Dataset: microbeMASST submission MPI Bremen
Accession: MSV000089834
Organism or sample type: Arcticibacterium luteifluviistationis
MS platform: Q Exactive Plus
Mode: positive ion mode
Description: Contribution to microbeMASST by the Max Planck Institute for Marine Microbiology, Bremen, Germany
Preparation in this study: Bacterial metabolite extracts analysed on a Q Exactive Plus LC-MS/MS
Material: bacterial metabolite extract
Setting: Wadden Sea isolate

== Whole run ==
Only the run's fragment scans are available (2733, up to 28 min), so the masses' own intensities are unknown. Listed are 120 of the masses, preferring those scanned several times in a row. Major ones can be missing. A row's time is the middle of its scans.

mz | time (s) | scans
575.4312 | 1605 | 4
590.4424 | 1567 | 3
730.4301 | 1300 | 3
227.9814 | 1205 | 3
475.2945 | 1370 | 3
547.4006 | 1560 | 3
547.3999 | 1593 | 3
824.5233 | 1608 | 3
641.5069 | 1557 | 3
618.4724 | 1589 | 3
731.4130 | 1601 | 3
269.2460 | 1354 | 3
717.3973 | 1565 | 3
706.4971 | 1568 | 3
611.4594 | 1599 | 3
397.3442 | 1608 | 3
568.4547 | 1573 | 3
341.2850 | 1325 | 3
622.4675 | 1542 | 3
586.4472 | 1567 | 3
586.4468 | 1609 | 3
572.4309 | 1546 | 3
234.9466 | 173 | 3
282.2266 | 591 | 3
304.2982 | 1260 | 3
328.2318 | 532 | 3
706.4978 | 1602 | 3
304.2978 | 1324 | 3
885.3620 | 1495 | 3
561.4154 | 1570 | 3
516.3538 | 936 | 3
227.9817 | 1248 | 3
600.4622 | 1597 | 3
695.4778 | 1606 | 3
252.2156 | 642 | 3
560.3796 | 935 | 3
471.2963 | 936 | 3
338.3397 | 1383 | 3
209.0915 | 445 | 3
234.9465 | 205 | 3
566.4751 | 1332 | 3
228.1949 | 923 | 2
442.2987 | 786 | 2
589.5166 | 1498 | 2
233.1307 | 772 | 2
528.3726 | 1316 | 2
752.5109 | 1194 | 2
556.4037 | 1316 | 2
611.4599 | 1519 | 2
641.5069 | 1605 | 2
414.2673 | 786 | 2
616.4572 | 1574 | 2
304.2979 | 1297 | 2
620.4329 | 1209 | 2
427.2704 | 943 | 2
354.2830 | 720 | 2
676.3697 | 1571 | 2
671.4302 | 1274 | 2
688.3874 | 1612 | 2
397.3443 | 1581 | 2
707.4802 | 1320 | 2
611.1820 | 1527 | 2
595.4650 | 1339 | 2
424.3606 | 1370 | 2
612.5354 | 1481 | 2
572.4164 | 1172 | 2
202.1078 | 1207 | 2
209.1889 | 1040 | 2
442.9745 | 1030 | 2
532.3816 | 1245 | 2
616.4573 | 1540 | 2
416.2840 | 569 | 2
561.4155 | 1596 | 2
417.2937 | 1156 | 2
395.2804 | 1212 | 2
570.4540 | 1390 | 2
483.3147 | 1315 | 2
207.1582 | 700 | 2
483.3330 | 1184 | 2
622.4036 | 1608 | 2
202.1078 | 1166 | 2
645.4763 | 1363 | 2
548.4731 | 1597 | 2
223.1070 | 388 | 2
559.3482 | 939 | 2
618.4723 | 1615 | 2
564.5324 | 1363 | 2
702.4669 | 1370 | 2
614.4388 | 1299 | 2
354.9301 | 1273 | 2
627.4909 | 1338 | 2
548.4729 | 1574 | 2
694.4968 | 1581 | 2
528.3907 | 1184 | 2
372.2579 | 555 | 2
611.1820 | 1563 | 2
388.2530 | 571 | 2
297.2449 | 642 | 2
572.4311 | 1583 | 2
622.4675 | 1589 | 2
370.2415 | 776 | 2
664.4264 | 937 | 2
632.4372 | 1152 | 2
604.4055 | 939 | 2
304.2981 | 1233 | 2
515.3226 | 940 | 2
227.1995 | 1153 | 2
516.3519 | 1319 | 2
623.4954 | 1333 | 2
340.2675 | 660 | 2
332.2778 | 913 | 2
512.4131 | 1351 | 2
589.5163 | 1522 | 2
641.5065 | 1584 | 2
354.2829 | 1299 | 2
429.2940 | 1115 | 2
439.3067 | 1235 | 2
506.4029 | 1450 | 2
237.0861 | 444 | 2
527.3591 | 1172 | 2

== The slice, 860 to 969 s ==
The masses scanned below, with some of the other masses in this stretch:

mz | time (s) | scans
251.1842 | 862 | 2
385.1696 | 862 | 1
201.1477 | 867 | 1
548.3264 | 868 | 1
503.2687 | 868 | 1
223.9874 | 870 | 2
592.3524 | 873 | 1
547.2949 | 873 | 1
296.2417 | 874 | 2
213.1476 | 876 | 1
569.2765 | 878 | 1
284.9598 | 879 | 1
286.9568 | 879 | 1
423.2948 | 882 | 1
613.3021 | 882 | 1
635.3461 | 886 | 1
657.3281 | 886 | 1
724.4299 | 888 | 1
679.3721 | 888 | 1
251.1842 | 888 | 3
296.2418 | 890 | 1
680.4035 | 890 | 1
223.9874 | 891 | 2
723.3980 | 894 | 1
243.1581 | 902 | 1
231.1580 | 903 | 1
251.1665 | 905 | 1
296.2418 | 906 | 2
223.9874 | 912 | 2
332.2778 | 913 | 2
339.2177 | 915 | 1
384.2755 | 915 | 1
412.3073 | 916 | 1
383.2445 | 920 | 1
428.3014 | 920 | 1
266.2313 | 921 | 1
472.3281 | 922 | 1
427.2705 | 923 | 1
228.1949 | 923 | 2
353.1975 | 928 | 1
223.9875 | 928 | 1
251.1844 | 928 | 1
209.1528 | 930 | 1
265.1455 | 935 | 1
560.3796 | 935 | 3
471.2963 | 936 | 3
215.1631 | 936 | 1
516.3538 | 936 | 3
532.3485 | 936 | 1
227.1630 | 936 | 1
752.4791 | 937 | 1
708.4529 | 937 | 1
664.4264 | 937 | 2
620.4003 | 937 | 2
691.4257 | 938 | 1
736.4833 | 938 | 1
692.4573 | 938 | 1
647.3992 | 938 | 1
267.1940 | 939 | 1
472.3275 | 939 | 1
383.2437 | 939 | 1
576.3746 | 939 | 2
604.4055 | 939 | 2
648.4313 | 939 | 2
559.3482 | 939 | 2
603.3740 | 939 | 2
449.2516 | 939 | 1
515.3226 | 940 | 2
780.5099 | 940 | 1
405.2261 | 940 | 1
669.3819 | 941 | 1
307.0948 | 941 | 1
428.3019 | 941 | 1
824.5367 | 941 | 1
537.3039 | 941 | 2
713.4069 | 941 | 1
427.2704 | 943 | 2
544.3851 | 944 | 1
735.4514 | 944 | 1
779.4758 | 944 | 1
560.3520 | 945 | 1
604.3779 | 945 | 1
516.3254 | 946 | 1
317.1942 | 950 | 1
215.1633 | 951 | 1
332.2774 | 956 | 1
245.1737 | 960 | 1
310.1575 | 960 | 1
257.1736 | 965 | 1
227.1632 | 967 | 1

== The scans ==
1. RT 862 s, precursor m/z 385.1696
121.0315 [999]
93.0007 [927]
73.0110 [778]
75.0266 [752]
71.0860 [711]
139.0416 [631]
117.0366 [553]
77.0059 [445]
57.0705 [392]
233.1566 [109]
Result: By mass alone: 71.0860 C5H11+. No confident formula. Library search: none.

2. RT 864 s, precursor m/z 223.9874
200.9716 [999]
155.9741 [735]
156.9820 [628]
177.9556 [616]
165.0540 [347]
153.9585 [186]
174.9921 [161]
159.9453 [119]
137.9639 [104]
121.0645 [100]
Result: Likely inorganic or metal-containing ion. Confidence 0.80.

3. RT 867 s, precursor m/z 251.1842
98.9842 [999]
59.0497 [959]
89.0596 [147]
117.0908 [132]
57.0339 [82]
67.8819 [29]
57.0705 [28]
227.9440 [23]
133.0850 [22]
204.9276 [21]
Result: The ion is C12H27O5+. Confidence 0.96. Likely class: Organooxygen compounds.
Peaks: 57.0339 C3H5O+; 59.0497 C3H7O+; 89.0596 C4H9O2+; 117.0908 C6H13O2+

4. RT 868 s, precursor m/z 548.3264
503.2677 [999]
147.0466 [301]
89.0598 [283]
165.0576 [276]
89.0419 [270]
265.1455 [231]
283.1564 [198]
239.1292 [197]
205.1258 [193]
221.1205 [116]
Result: By mass alone: 89.0598 C4H9O2+. No confident formula. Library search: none.

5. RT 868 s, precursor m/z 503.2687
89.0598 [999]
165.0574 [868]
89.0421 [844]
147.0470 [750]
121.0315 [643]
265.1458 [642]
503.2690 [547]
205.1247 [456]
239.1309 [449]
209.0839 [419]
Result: By mass alone: 89.0598 C4H9O2+. No confident formula. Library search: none.

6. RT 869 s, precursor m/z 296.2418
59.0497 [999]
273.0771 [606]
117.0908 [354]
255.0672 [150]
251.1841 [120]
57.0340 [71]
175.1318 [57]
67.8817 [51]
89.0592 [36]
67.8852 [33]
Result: Best ion formula, uncertain: C14H34NO5+. Confidence 0.66.
Peaks: 57.0340 C3H5O+; 59.0497 C3H7O+; 117.0908 C6H13O2+; 251.1841 C12H27O5+ (C2H7N lost)
Structure candidates for C14H30O5 [M+NH4]+, most likely first: 0.36 CCOCC(C)OCC(C)OCC(C)OCC(C)O; 0.12 2-[2-[2-(2-ethoxypropoxy)propoxy]propoxy]propan-1-ol, CCOC(C)COC(C)COC(C)COC(C)CO; 0.52 not listed

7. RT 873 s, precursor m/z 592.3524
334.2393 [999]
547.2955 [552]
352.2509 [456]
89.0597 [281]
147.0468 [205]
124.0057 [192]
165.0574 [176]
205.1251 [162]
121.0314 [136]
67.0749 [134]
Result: Losses from the precursor: C2H7N to 547.2955. By mass alone: 89.0597 C4H9O2+. No confident formula. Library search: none.

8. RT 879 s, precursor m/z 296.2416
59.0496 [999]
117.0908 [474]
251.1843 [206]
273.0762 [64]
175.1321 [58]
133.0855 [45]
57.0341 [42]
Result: C14H34NO5+; most likely C14H30O5 as [M+NH4]+. No structure assigned. Confidence 0.71.
Peaks: 57.0341 C3H5O+; 59.0496 C3H7O+; 117.0908 C6H13O2+; 133.0855 C6H13O3+; 251.1843 C12H27O5+ (C2H7N lost)
Structure candidates for C14H30O5 [M+NH4]+, most likely first: 0.27 CCOCC(C)OCC(C)OCC(C)OCC(C)O; 0.08 2-[2-[2-(2-ethoxypropoxy)propoxy]propoxy]propan-1-ol, CCOC(C)COC(C)COC(C)COC(C)CO; 0.03 CCOCCCOCCCOCCCOCCCO (in silico); 0.62 not listed

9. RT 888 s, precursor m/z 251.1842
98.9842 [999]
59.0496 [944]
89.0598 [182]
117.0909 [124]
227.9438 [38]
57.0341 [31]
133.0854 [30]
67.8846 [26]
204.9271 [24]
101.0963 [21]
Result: The ion is C12H27O5+. Confidence 0.96. Likely class: Organooxygen compounds.
Peaks: 59.0496 C3H7O+; 89.0598 C4H9O2+; 117.0909 C6H13O2+

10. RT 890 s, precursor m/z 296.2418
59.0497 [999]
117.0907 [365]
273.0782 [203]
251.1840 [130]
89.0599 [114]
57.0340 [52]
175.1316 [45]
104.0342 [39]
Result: C14H34NO5+; most likely C14H30O5 as [M+NH4]+. No structure assigned. Confidence 0.71.
Peaks: 57.0340 C3H5O+; 59.0497 C3H7O+; 89.0599 C4H9O2+; 117.0907 C6H13O2+; 251.1840 C12H27O5+ (C2H7N lost)
Structure candidates for C14H30O5 [M+NH4]+, most likely first: 0.27 CCOCC(C)OCC(C)OCC(C)OCC(C)O; 0.08 2-[2-[2-(2-ethoxypropoxy)propoxy]propoxy]propan-1-ol, CCOC(C)COC(C)COC(C)COC(C)CO; 0.03 CCOCCCOCCCOCCCOCCCO (in silico); 0.62 not listed

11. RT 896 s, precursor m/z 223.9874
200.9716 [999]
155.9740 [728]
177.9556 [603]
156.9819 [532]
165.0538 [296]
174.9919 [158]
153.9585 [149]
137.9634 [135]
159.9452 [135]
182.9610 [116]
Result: Likely inorganic or metal-containing ion. Confidence 0.80.

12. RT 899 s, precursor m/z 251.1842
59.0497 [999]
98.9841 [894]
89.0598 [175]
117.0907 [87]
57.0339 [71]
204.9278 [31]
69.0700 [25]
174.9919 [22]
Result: Tentatively Tetrapropylene glycol, CC(O)COC(C)COC(C)COC(C)CO or a related isomer (C12H26O5, [M+H]+). Confidence 0.51. Likely class: Organooxygen compounds.
Peaks: 57.0339 C3H5O+; 59.0497 C3H7O+; 89.0598 C4H9O2+; 117.0907 C6H13O2+
Structure candidates for C12H26O5 [M+H]+, most likely first: 0.41 Tetrapropylene glycol, CC(O)COC(C)COC(C)COC(C)CO; 0.10 3-[3-[3-(3-hydroxypropoxy)propoxy]propoxy]propan-1-ol, OCCCOCCCOCCCOCCCO; 0.06 CC(O)COCC(C)OC(C)COCC(C)O; 0.06 CC(O)COC(C)COCC(C)OCC(C)O; 0.06 1-[2-[2-(2-hydroxypropoxy)propoxy]propoxy]propan-2-ol, CC(O)COCC(C)OCC(C)OCC(C)O; 0.31 not listed

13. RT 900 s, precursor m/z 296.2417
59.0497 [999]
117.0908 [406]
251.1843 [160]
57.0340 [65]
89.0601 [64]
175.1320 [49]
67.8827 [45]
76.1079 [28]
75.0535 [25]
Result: C14H34NO5+; most likely C14H30O5 as [M+NH4]+. No structure assigned. Confidence 0.71.
Peaks: 57.0340 C3H5O+; 59.0497 C3H7O+; 89.0601 C4H9O2+; 117.0908 C6H13O2+; 251.1843 C12H27O5+ (C2H7N lost)
Structure candidates for C14H30O5 [M+NH4]+, most likely first: 0.27 CCOCC(C)OCC(C)OCC(C)OCC(C)O; 0.08 2-[2-[2-(2-ethoxypropoxy)propoxy]propoxy]propan-1-ol, CCOC(C)COC(C)COC(C)COC(C)CO; 0.03 CCOCCCOCCCOCCCOCCCO (in silico); 0.62 not listed

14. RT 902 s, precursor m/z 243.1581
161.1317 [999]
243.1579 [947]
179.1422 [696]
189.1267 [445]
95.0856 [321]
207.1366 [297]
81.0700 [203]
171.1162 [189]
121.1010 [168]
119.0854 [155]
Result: Tentatively the lipid FA 13:2;O2 (C13H22O4, [M+H]+). Confidence 0.51.
Peaks: 81.0700 C6H9+; 95.0856 C7H11+; 119.0854 C9H11+; 121.1010 C9H13+; 161.1317 C12H17+; 171.1162 C13H15+; 179.1422 C12H19O+ (CH2O2 + H2O lost); 189.1267 C13H17O+ (3 H2O lost); 207.1366 C13H19O2+ (2 H2O lost); 243.1579 C13H23O4+ (precursor)

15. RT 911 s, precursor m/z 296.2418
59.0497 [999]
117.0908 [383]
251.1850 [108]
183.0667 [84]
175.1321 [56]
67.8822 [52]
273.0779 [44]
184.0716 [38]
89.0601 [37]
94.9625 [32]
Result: Best ion formula, uncertain: C14H34NO5+. Confidence 0.71.
Peaks: 59.0497 C3H7O+; 117.0908 C6H13O2+; 251.1850 C12H27O5+ (C2H7N lost)
Structure candidates for C14H30O5 [M+NH4]+, most likely first: 0.27 CCOCC(C)OCC(C)OCC(C)OCC(C)O; 0.08 2-[2-[2-(2-ethoxypropoxy)propoxy]propoxy]propan-1-ol, CCOC(C)COC(C)COC(C)COC(C)CO; 0.03 CCOCCCOCCCOCCCOCCCO (in silico); 0.62 not listed

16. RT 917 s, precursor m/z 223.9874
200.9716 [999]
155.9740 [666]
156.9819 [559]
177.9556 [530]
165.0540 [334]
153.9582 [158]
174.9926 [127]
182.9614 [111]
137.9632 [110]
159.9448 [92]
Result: Likely inorganic or metal-containing ion. Confidence 0.80.

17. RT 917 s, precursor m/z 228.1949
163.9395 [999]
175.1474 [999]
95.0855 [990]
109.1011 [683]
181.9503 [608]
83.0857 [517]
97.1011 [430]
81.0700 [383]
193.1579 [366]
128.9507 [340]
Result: The ion is C13H26NO2+. Confidence 1.00.
Peaks: 81.0700 C6H9+; 83.0857 C6H11+; 95.0855 C7H11+; 97.1011 C7H13+; 109.1011 C8H13+; 175.1474 C13H19+ (2 H2O + NH3 lost); 193.1579 C13H21O+ (H2O + NH3 lost)

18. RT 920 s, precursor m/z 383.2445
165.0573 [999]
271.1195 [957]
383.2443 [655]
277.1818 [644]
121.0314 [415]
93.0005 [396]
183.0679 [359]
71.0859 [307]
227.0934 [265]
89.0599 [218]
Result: Best ion formula, uncertain: C18H39O6S+. May be an in-source fragment. Confidence 0.78.
Peaks: 71.0859 C5H11+; 89.0599 C4H9O2+; 93.0005 C2H5O2S+; 121.0314 C4H9O2S+; 165.0573 C6H13O3S+; 183.0679 C6H15O4S+; 227.0934 C8H19O5S+; 271.1195 C10H23O6S+; 277.1818 C14H29O3S+; 383.2443 C18H39O6S+ (precursor)

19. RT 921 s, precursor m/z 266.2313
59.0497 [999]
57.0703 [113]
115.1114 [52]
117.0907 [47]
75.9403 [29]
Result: Tentatively 3-[3-(3-butoxypropoxy)propoxy]propan-1-ol, CCCCOCCCOCCCOCCCO or a related isomer (C13H28O4, [M+NH4]+). Confidence 0.67. Likely class: Organooxygen compounds.
Peaks: 57.0703 C4H9+; 59.0497 C3H7O+; 115.1114 C7H15O+; 117.0907 C6H13O2+
Structure candidates for C13H28O4 [M+NH4]+, most likely first: 0.42 3-[3-(3-butoxypropoxy)propoxy]propan-1-ol, CCCCOCCCOCCCOCCCO; 0.04 Tripropylene glycol butyl ether, CCCCOC(CC)OC(C)COC(O)CC; 0.03 Tri(propylene glycol) butyl ether, CCCCOCC(C)OCC(C)OCC(C)O; 0.51 not listed

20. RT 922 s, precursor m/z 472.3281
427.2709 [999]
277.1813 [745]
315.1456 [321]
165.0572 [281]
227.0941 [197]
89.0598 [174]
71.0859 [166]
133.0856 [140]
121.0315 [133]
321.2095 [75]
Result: C22H50NO7S+; most likely C22H46O7S as [M+NH4]+. No structure assigned. Confidence 0.80.
Peaks: 71.0859 C5H11+; 89.0598 C4H9O2+; 121.0315 C4H9O2S+; 133.0856 C6H13O3+; 165.0572 C6H13O3S+; 227.0941 C8H19O5S+; 315.1456 C12H27O7S+; 427.2709 C20H43O7S+ (C2H7N lost)
Structure candidates for C22H46O7S [M+NH4]+, most likely first: 0.16 CCCCCCCCCCS(=O)(=O)CCOCCOCCOCCOCCOCC (in silico); 0.84 not listed

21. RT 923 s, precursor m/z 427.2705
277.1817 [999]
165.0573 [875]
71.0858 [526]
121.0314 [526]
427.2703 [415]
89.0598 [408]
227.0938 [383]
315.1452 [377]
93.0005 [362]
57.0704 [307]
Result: C20H43O7S+; most likely C20H42O7S as [M+H]+. No structure assigned. Confidence 0.80. Likely class: Organooxygen compounds.
Peaks: 57.0704 C4H9+; 71.0858 C5H11+; 89.0598 C4H9O2+; 93.0005 C2H5O2S+; 121.0314 C4H9O2S+; 165.0573 C6H13O3S+; 227.0938 C8H19O5S+; 277.1817 C14H29O3S+; 427.2703 C20H43O7S+ (precursor)

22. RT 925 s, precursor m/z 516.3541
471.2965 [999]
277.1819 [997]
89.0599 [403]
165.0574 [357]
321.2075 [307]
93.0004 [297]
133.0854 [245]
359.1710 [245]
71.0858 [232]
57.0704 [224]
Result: C24H54NO8S+; most likely C24H50O8S as [M+NH4]+. No structure assigned. Confidence 0.89.
Peaks: 57.0704 C4H9+; 71.0858 C5H11+; 89.0599 C4H9O2+; 93.0004 C2H5O2S+; 133.0854 C6H13O3+; 165.0574 C6H13O3S+; 471.2965 C22H47O8S+ (C2H7N lost)
Structure candidates for C24H50O8S [M+NH4]+, most likely first: 0.16 CCCCCCCCCCS(=O)(=O)CCOCCOCCOCCOCCOCCOCC (in silico); 0.84 not listed

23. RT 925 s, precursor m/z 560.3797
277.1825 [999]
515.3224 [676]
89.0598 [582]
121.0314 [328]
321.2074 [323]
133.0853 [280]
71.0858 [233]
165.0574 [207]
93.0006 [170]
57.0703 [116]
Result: C26H58NO9S+; most likely C26H54O9S as [M+NH4]+. No structure assigned. Confidence 0.83.
Peaks: 57.0703 C4H9+; 71.0858 C5H11+; 89.0598 C4H9O2+; 93.0006 C2H5O2S+; 121.0314 C4H9O2S+; 133.0853 C6H13O3+; 165.0574 C6H13O3S+; 277.1825 C14H29O3S+; 515.3224 C24H51O9S+ (C2H7N lost)
Structure candidates for C26H54O9S [M+NH4]+, most likely first: 0.09 CCCCCCCCCCS(=O)(=O)CCOCCOCCOCCOCCOCCOCCOCC (in silico); 0.06 CCCCCCCCCCCCS(=O)(=O)OCCOCCOCCOCCOCCOCCOCC (in silico); 0.85 not listed

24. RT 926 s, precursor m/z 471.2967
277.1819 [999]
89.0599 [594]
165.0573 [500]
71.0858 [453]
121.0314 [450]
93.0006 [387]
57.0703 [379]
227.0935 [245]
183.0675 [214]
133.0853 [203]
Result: By mass alone: 89.0599 C4H9O2+, 71.0858 C5H11+, 57.0703 C4H9+. No confident formula. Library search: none.

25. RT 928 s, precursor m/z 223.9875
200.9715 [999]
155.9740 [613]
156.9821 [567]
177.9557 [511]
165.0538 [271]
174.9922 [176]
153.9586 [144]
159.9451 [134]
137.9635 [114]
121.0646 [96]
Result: Likely inorganic or metal-containing ion. Confidence 0.80.

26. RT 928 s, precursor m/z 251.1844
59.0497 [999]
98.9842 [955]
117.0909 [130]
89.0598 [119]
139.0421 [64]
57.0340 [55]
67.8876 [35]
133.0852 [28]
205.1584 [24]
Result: Tentatively Tetrapropylene glycol, CC(O)COC(C)COC(C)COC(C)CO or a related isomer (C12H26O5, [M+H]+). Confidence 0.51. Likely class: Organooxygen compounds.
Peaks: 57.0340 C3H5O+; 59.0497 C3H7O+; 89.0598 C4H9O2+; 117.0909 C6H13O2+
Structure candidates for C12H26O5 [M+H]+, most likely first: 0.41 Tetrapropylene glycol, CC(O)COC(C)COC(C)COC(C)CO; 0.10 3-[3-[3-(3-hydroxypropoxy)propoxy]propoxy]propan-1-ol, OCCCOCCCOCCCOCCCO; 0.06 CC(O)COCC(C)OC(C)COCC(C)O; 0.06 CC(O)COC(C)COCC(C)OCC(C)O; 0.06 1-[2-[2-(2-hydroxypropoxy)propoxy]propoxy]propan-2-ol, CC(O)COCC(C)OCC(C)OCC(C)O; 0.31 not listed

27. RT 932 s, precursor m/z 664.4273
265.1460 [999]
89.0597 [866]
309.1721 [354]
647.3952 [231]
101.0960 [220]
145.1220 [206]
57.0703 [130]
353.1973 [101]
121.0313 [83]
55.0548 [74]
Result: Best ion formula, uncertain: C30H66NO12S+. Confidence 0.68.
Peaks: 55.0548 C4H7+; 57.0703 C4H9+; 89.0597 C4H9O2+; 101.0960 C6H13O+; 121.0313 C4H9O2S+; 145.1220 C8H17O2+; 265.1460 C12H25O4S+; 309.1721 C14H29O5S+; 353.1973 C16H33O6S+
Structure candidates for C30H62O12S [M+NH4]+, most likely first: 0.07 CCCCCCCCS(=O)(=O)OCCOCCOCCOCCOCCOCCOCCOCCOCCOCCCC (in silico); 0.06 CCCCCCS(=O)(=O)CCOCCOCCOCCOCCOCCOCCOCCOCCOCCOCCCC (in silico); 0.87 not listed

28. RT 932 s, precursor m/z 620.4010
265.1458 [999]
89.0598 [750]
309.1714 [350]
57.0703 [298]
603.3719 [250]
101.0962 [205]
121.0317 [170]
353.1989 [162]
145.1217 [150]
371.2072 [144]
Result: C28H62NO11S+; most likely C28H58O11S as [M+NH4]+. No structure assigned. Confidence 0.79.
Peaks: 57.0703 C4H9+; 89.0598 C4H9O2+; 101.0962 C6H13O+; 121.0317 C4H9O2S+; 145.1217 C8H17O2+; 265.1458 C12H25O4S+
Structure candidates for C28H58O11S [M+NH4]+, most likely first: 0.12 CCCCCCS(=O)(=O)CCOCCOCCOCCOCCOCCOCCOCCOCCOCCCC (in silico); 0.04 CCCCCCCCS(=O)(=O)OCCOCCOCCOCCOCCOCCOCCOCCOCCCC (in silico); 0.03 CCCCOCCOCCOCCOCCOCCOCCOCCCCS(=O)(=O)CCOCCOCCCC (in silico); 0.81 not listed

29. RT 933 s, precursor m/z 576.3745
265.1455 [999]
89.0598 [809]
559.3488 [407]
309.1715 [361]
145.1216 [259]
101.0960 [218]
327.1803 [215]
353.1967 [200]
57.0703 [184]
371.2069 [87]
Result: C26H58NO10S+; most likely C26H54O10S as [M+NH4]+. No structure assigned. Confidence 0.76.
Peaks: 57.0703 C4H9+; 89.0598 C4H9O2+; 101.0960 C6H13O+; 145.1216 C8H17O2+; 559.3488 C26H55O10S+ (NH3 lost)

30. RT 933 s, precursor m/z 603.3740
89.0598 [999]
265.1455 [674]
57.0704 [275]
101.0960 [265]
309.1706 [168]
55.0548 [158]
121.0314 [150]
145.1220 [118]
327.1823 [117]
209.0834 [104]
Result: Appears at about the same time as scan 28, and together they fit one molecule, C28H58O11S, as [M+NH4]+ there and [M+H]+ here. So this ion is probably C28H59O11S+.
Peaks: 55.0548 C4H7+; 57.0704 C4H9+; 89.0598 C4H9O2+; 101.0960 C6H13O+; 121.0314 C4H9O2S+; 145.1220 C8H17O2+; 209.0834 C8H17O4S+; 265.1455 C12H25O4S+; 327.1823 C14H31O6S+

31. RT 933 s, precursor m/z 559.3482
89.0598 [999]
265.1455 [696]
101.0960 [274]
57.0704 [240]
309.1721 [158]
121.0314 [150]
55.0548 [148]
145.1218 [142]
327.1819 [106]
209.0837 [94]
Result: Comes out with scan 29, and the two masses fit one molecule, C26H54O10S, as [M+NH4]+ there and [M+H]+ here. That would make the ion C26H55O10S+.
Peaks: 55.0548 C4H7+; 57.0704 C4H9+; 89.0598 C4H9O2+; 101.0960 C6H13O+; 121.0314 C4H9O2S+; 145.1218 C8H17O2+; 209.0837 C8H17O4S+; 265.1455 C12H25O4S+; 309.1721 C14H29O5S+; 327.1819 C14H31O6S+

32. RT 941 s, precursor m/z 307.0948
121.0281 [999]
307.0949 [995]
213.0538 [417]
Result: C19H15O4+; most likely C19H14O4 as [M+H]+. No structure assigned. Confidence 0.97. Likely class: Benzene and substituted derivatives.
Peaks: 121.0281 C7H5O2+; 213.0538 C13H9O3+ (C6H6O lost); 307.0949 C19H15O4+ (precursor)
Structure candidates for C19H14O4 [M+H]+, most likely first: 0.15 O=C(c1ccc(O)cc1)c1ccc(O)cc1-c1ccc(O)cc1; 0.04 [4-(4-hydroxyphenoxy)phenyl]-(4-hydroxyphenyl)methanone, O=C(c1ccc(O)cc1)c1ccc(Oc2ccc(O)cc2)cc1; 0.81 not listed

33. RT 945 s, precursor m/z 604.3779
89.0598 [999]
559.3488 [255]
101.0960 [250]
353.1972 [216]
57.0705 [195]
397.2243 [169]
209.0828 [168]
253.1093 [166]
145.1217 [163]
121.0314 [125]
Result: By mass alone: 145.1217 C8H17O2+, 101.0960 C6H13O+, 89.0598 C4H9O2+. No confident formula. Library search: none.

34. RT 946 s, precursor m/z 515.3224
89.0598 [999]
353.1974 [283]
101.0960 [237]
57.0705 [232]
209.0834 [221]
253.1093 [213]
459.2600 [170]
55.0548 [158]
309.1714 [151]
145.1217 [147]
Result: Best ion formula, uncertain: C24H51O9S+. Confidence 0.70.
Peaks: 55.0548 C4H7+; 57.0705 C4H9+; 89.0598 C4H9O2+; 101.0960 C6H13O+; 145.1217 C8H17O2+; 209.0834 C8H17O4S+; 253.1093 C10H21O5S+; 309.1714 C14H29O5S+; 353.1974 C16H33O6S+; 459.2600 C20H43O9S+ (C4H8 lost)

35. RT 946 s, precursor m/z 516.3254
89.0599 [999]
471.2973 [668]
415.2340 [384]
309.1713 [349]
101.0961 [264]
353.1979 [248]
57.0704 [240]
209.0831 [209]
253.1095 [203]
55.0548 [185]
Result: By mass alone: 101.0961 C6H13O+, 89.0599 C4H9O2+, 57.0704 C4H9+. No confident formula. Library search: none.

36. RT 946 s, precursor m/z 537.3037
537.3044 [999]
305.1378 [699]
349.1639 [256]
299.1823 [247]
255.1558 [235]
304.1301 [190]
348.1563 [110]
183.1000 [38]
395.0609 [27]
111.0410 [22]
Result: Best ion formula, uncertain: C24H50NaO9S+. This ion alone may not settle the call. Confidence 0.67.
Peaks: 255.1558 C12H24NaO4+; 299.1823 C14H28NaO5+; 305.1378 C12H26NaO5S+; 349.1639 C14H30NaO6S+; 537.3044 C24H50NaO9S+ (precursor)

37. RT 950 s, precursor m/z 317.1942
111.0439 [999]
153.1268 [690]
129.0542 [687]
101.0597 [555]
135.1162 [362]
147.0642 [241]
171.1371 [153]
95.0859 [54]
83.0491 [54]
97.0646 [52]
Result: C16H29O6+; most likely C16H28O6 as [M+H]+. No structure assigned. Confidence 0.96.
Peaks: 83.0491 C5H7O+; 95.0859 C7H11+; 97.0646 C6H9O+; 101.0597 C5H9O2+; 111.0439 C6H7O2+; 129.0542 C6H9O3+; 135.1162 C10H15+; 147.0642 C6H11O4+; 153.1268 C10H17O+; 171.1371 C10H19O2+

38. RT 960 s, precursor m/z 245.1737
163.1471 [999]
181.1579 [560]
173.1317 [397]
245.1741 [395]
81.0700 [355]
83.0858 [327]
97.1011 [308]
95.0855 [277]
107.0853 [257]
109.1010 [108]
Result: Tentatively Brassylic acid, O=C(O)CCCCCCCCCCCC(=O)O or a related isomer (C13H24O4, [M+H]+). Confidence 0.61. Likely class: Fatty Acyls.
Peaks: 81.0700 C6H9+; 83.0858 C6H11+; 95.0855 C7H11+; 97.1011 C7H13+; 107.0853 C8H11+; 109.1010 C8H13+; 163.1471 C12H19+; 173.1317 C13H17+; 181.1579 C12H21O+ (CH2O2 + H2O lost); 245.1741 C13H25O4+ (precursor)

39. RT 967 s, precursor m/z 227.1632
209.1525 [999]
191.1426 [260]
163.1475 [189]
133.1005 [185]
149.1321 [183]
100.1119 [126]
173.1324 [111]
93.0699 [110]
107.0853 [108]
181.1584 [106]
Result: The ion is C13H23O3+. Confidence 1.00.
Peaks: 93.0699 C7H9+; 107.0853 C8H11+; 133.1005 C10H13+; 149.1321 C11H17+ (C2H6O3 lost); 163.1475 C12H19+ (CH2O2 + H2O lost); 173.1324 C13H17+ (3 H2O lost); 181.1584 C12H21O+ (CH2O2 lost); 191.1426 C13H19O+ (2 H2O lost); 209.1525 C13H21O2+ (H2O lost)

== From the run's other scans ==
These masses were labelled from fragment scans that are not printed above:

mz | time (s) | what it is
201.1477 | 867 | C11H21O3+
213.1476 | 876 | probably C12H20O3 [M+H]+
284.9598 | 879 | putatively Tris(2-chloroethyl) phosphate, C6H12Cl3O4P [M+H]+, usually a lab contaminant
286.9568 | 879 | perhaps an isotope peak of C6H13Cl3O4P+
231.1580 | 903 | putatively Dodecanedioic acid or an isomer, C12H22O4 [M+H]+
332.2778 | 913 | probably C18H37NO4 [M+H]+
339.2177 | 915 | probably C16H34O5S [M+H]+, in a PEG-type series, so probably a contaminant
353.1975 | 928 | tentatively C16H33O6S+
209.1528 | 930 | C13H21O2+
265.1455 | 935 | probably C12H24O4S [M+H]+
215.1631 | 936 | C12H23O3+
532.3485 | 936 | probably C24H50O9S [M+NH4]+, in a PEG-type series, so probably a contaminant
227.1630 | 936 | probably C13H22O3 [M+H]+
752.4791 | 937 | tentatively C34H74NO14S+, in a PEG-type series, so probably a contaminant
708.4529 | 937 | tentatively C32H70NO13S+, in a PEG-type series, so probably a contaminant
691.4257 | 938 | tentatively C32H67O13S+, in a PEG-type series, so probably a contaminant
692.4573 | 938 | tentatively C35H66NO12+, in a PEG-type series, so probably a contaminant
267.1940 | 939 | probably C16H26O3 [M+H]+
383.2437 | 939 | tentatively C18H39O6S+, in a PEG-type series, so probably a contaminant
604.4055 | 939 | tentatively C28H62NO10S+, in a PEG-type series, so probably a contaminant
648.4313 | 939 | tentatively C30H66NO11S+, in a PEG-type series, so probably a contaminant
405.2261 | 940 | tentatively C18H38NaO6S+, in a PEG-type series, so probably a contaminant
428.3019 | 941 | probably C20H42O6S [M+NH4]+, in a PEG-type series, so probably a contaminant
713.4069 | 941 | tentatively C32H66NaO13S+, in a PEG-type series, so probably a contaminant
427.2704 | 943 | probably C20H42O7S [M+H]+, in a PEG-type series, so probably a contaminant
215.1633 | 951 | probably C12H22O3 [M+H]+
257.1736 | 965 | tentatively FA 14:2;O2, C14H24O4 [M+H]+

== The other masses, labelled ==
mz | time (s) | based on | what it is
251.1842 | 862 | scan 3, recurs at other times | C12H27O5+ (perhaps background, or a peak's tail)
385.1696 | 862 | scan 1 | unknown
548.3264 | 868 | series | probably an ethoxylated polymer, in a series with steps of C2H4O
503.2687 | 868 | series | probably an ethoxylated polymer, in a series with steps of C2H4O
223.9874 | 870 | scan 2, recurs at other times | probably an inorganic or metal-containing ion (perhaps background, or a peak's tail)
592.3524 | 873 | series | probably an ethoxylated polymer, in a series with steps of C2H4O
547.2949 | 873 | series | probably an ethoxylated polymer, in a series with steps of C2H4O
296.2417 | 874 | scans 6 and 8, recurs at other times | probably C14H30O5 [M+NH4]+ (perhaps background, or a peak's tail)
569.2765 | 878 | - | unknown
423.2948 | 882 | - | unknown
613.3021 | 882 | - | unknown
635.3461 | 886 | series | probably an ethoxylated polymer, in a series with steps of C2H4O
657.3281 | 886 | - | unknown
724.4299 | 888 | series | probably an ethoxylated polymer, in a series with steps of C2H4O
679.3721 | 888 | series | probably an ethoxylated polymer, in a series with steps of C2H4O
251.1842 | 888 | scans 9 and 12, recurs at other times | tentatively Tetrapropylene glycol or an isomer, C12H26O5 [M+H]+, usually a lab contaminant (perhaps background, or a peak's tail)
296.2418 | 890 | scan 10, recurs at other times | probably C14H30O5 [M+NH4]+ (perhaps background, or a peak's tail)
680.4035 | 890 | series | probably an ethoxylated polymer, in a series with steps of C2H4O
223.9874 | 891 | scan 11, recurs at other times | probably an inorganic or metal-containing ion (perhaps background, or a peak's tail)
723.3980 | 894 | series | probably an ethoxylated polymer, in a series with steps of C2H4O
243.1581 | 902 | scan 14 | tentatively FA 13:2;O2, C13H22O4 [M+H]+
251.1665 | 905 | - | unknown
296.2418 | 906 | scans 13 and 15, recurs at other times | probably C14H30O5 [M+NH4]+ (perhaps background, or a peak's tail)
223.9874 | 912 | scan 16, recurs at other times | probably an inorganic or metal-containing ion (perhaps background, or a peak's tail)
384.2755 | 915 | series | probably an ethoxylated polymer, in a series with steps of C2H4O
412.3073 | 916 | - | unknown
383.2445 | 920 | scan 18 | tentatively C18H39O6S+, in a PEG-type series, so probably a contaminant
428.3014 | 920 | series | probably an ethoxylated polymer, in a series with steps of C2H4O
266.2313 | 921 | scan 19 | tentatively 3-[3-(3-butoxypropoxy)propoxy]propan-1-ol or an isomer, C13H28O4 [M+NH4]+, usually a lab contaminant
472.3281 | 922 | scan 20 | probably C22H46O7S [M+NH4]+, in a PEG-type series, so probably a contaminant
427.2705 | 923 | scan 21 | probably C20H42O7S [M+H]+, in a PEG-type series, so probably a contaminant
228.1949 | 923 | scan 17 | C13H26NO2+
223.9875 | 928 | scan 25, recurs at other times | probably an inorganic or metal-containing ion (perhaps background, or a peak's tail)
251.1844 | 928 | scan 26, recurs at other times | tentatively Tetrapropylene glycol or an isomer, C12H26O5 [M+H]+, usually a lab contaminant (perhaps background, or a peak's tail)
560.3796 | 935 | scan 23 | probably C26H54O9S [M+NH4]+, in a PEG-type series, so probably a contaminant
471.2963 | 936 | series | probably an ethoxylated polymer, in a series with steps of C2H4O
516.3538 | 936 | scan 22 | probably C24H50O8S [M+NH4]+, in a PEG-type series, so probably a contaminant
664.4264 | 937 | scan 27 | tentatively C30H66NO12S+, in a PEG-type series, so probably a contaminant
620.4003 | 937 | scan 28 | probably C28H58O11S [M+NH4]+, in a PEG-type series, so probably a contaminant
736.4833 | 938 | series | probably an ethoxylated polymer, in a series with steps of C2H4O
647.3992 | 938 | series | probably an ethoxylated polymer, in a series with steps of C2H4O
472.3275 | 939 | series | probably an ethoxylated polymer, in a series with steps of C2H4O
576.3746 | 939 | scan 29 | probably C26H54O10S [M+NH4]+, in a PEG-type series, so probably a contaminant
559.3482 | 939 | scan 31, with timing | probably [M+H]+ of the molecule that gives 576.3746 (C26H54O10S), in a PEG-type series, so probably a contaminant
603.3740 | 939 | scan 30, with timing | probably [M+H]+ of the molecule that gives 620.4003 (C28H58O11S), in a PEG-type series, so probably a contaminant
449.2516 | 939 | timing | probably [M+Na]+ of the molecule that gives 427.2704 (C20H42O7S), in a PEG-type series, so probably a contaminant
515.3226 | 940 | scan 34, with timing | probably [M+H]+ of the molecule that gives 532.3485 (C24H50O9S), in a PEG-type series, so probably a contaminant
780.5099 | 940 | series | probably an ethoxylated polymer, in a series with steps of C2H4O
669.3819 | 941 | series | probably an ethoxylated polymer, in a series with steps of C2H4O
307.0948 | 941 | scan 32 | probably C19H14O4 [M+H]+
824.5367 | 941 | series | probably an ethoxylated polymer, in a series with steps of C2H4O
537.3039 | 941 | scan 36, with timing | probably [M+Na]+ of the molecule that gives 532.3485 (C24H50O9S), in a PEG-type series, so probably a contaminant
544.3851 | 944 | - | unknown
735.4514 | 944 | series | probably an ethoxylated polymer, in a series with steps of C2H4O
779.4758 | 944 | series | probably an ethoxylated polymer, in a series with steps of C2H4O
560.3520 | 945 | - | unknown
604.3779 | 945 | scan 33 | unknown
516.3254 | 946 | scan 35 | unknown
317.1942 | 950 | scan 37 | probably C16H28O6 [M+H]+
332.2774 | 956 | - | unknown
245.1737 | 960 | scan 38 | tentatively Brassylic acid or an isomer, C13H24O4 [M+H]+, usually a lab contaminant
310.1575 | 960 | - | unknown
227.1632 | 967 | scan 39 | C13H23O3+

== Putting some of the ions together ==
- At 936 s, 3 masses probably come from one molecule, C24H50O9S, in a PEG-type series, so probably a contaminant: 532.3485 [M+NH4]+, 515.3226 [M+H]+ and 537.3039 [M+Na]+.
- At 937 s, 2 masses probably come from one molecule, C28H58O11S, in a PEG-type series, so probably a contaminant: 620.4003 [M+NH4]+ and 603.3740 [M+H]+.
- At 939 s, 2 masses probably come from one molecule, C26H54O10S, in a PEG-type series, so probably a contaminant: 576.3746 [M+NH4]+ and 559.3482 [M+H]+.
- At 943 s, 2 masses probably come from one molecule, C20H42O7S, in a PEG-type series, so probably a contaminant: 427.2704 [M+H]+ and 449.2516 [M+Na]+.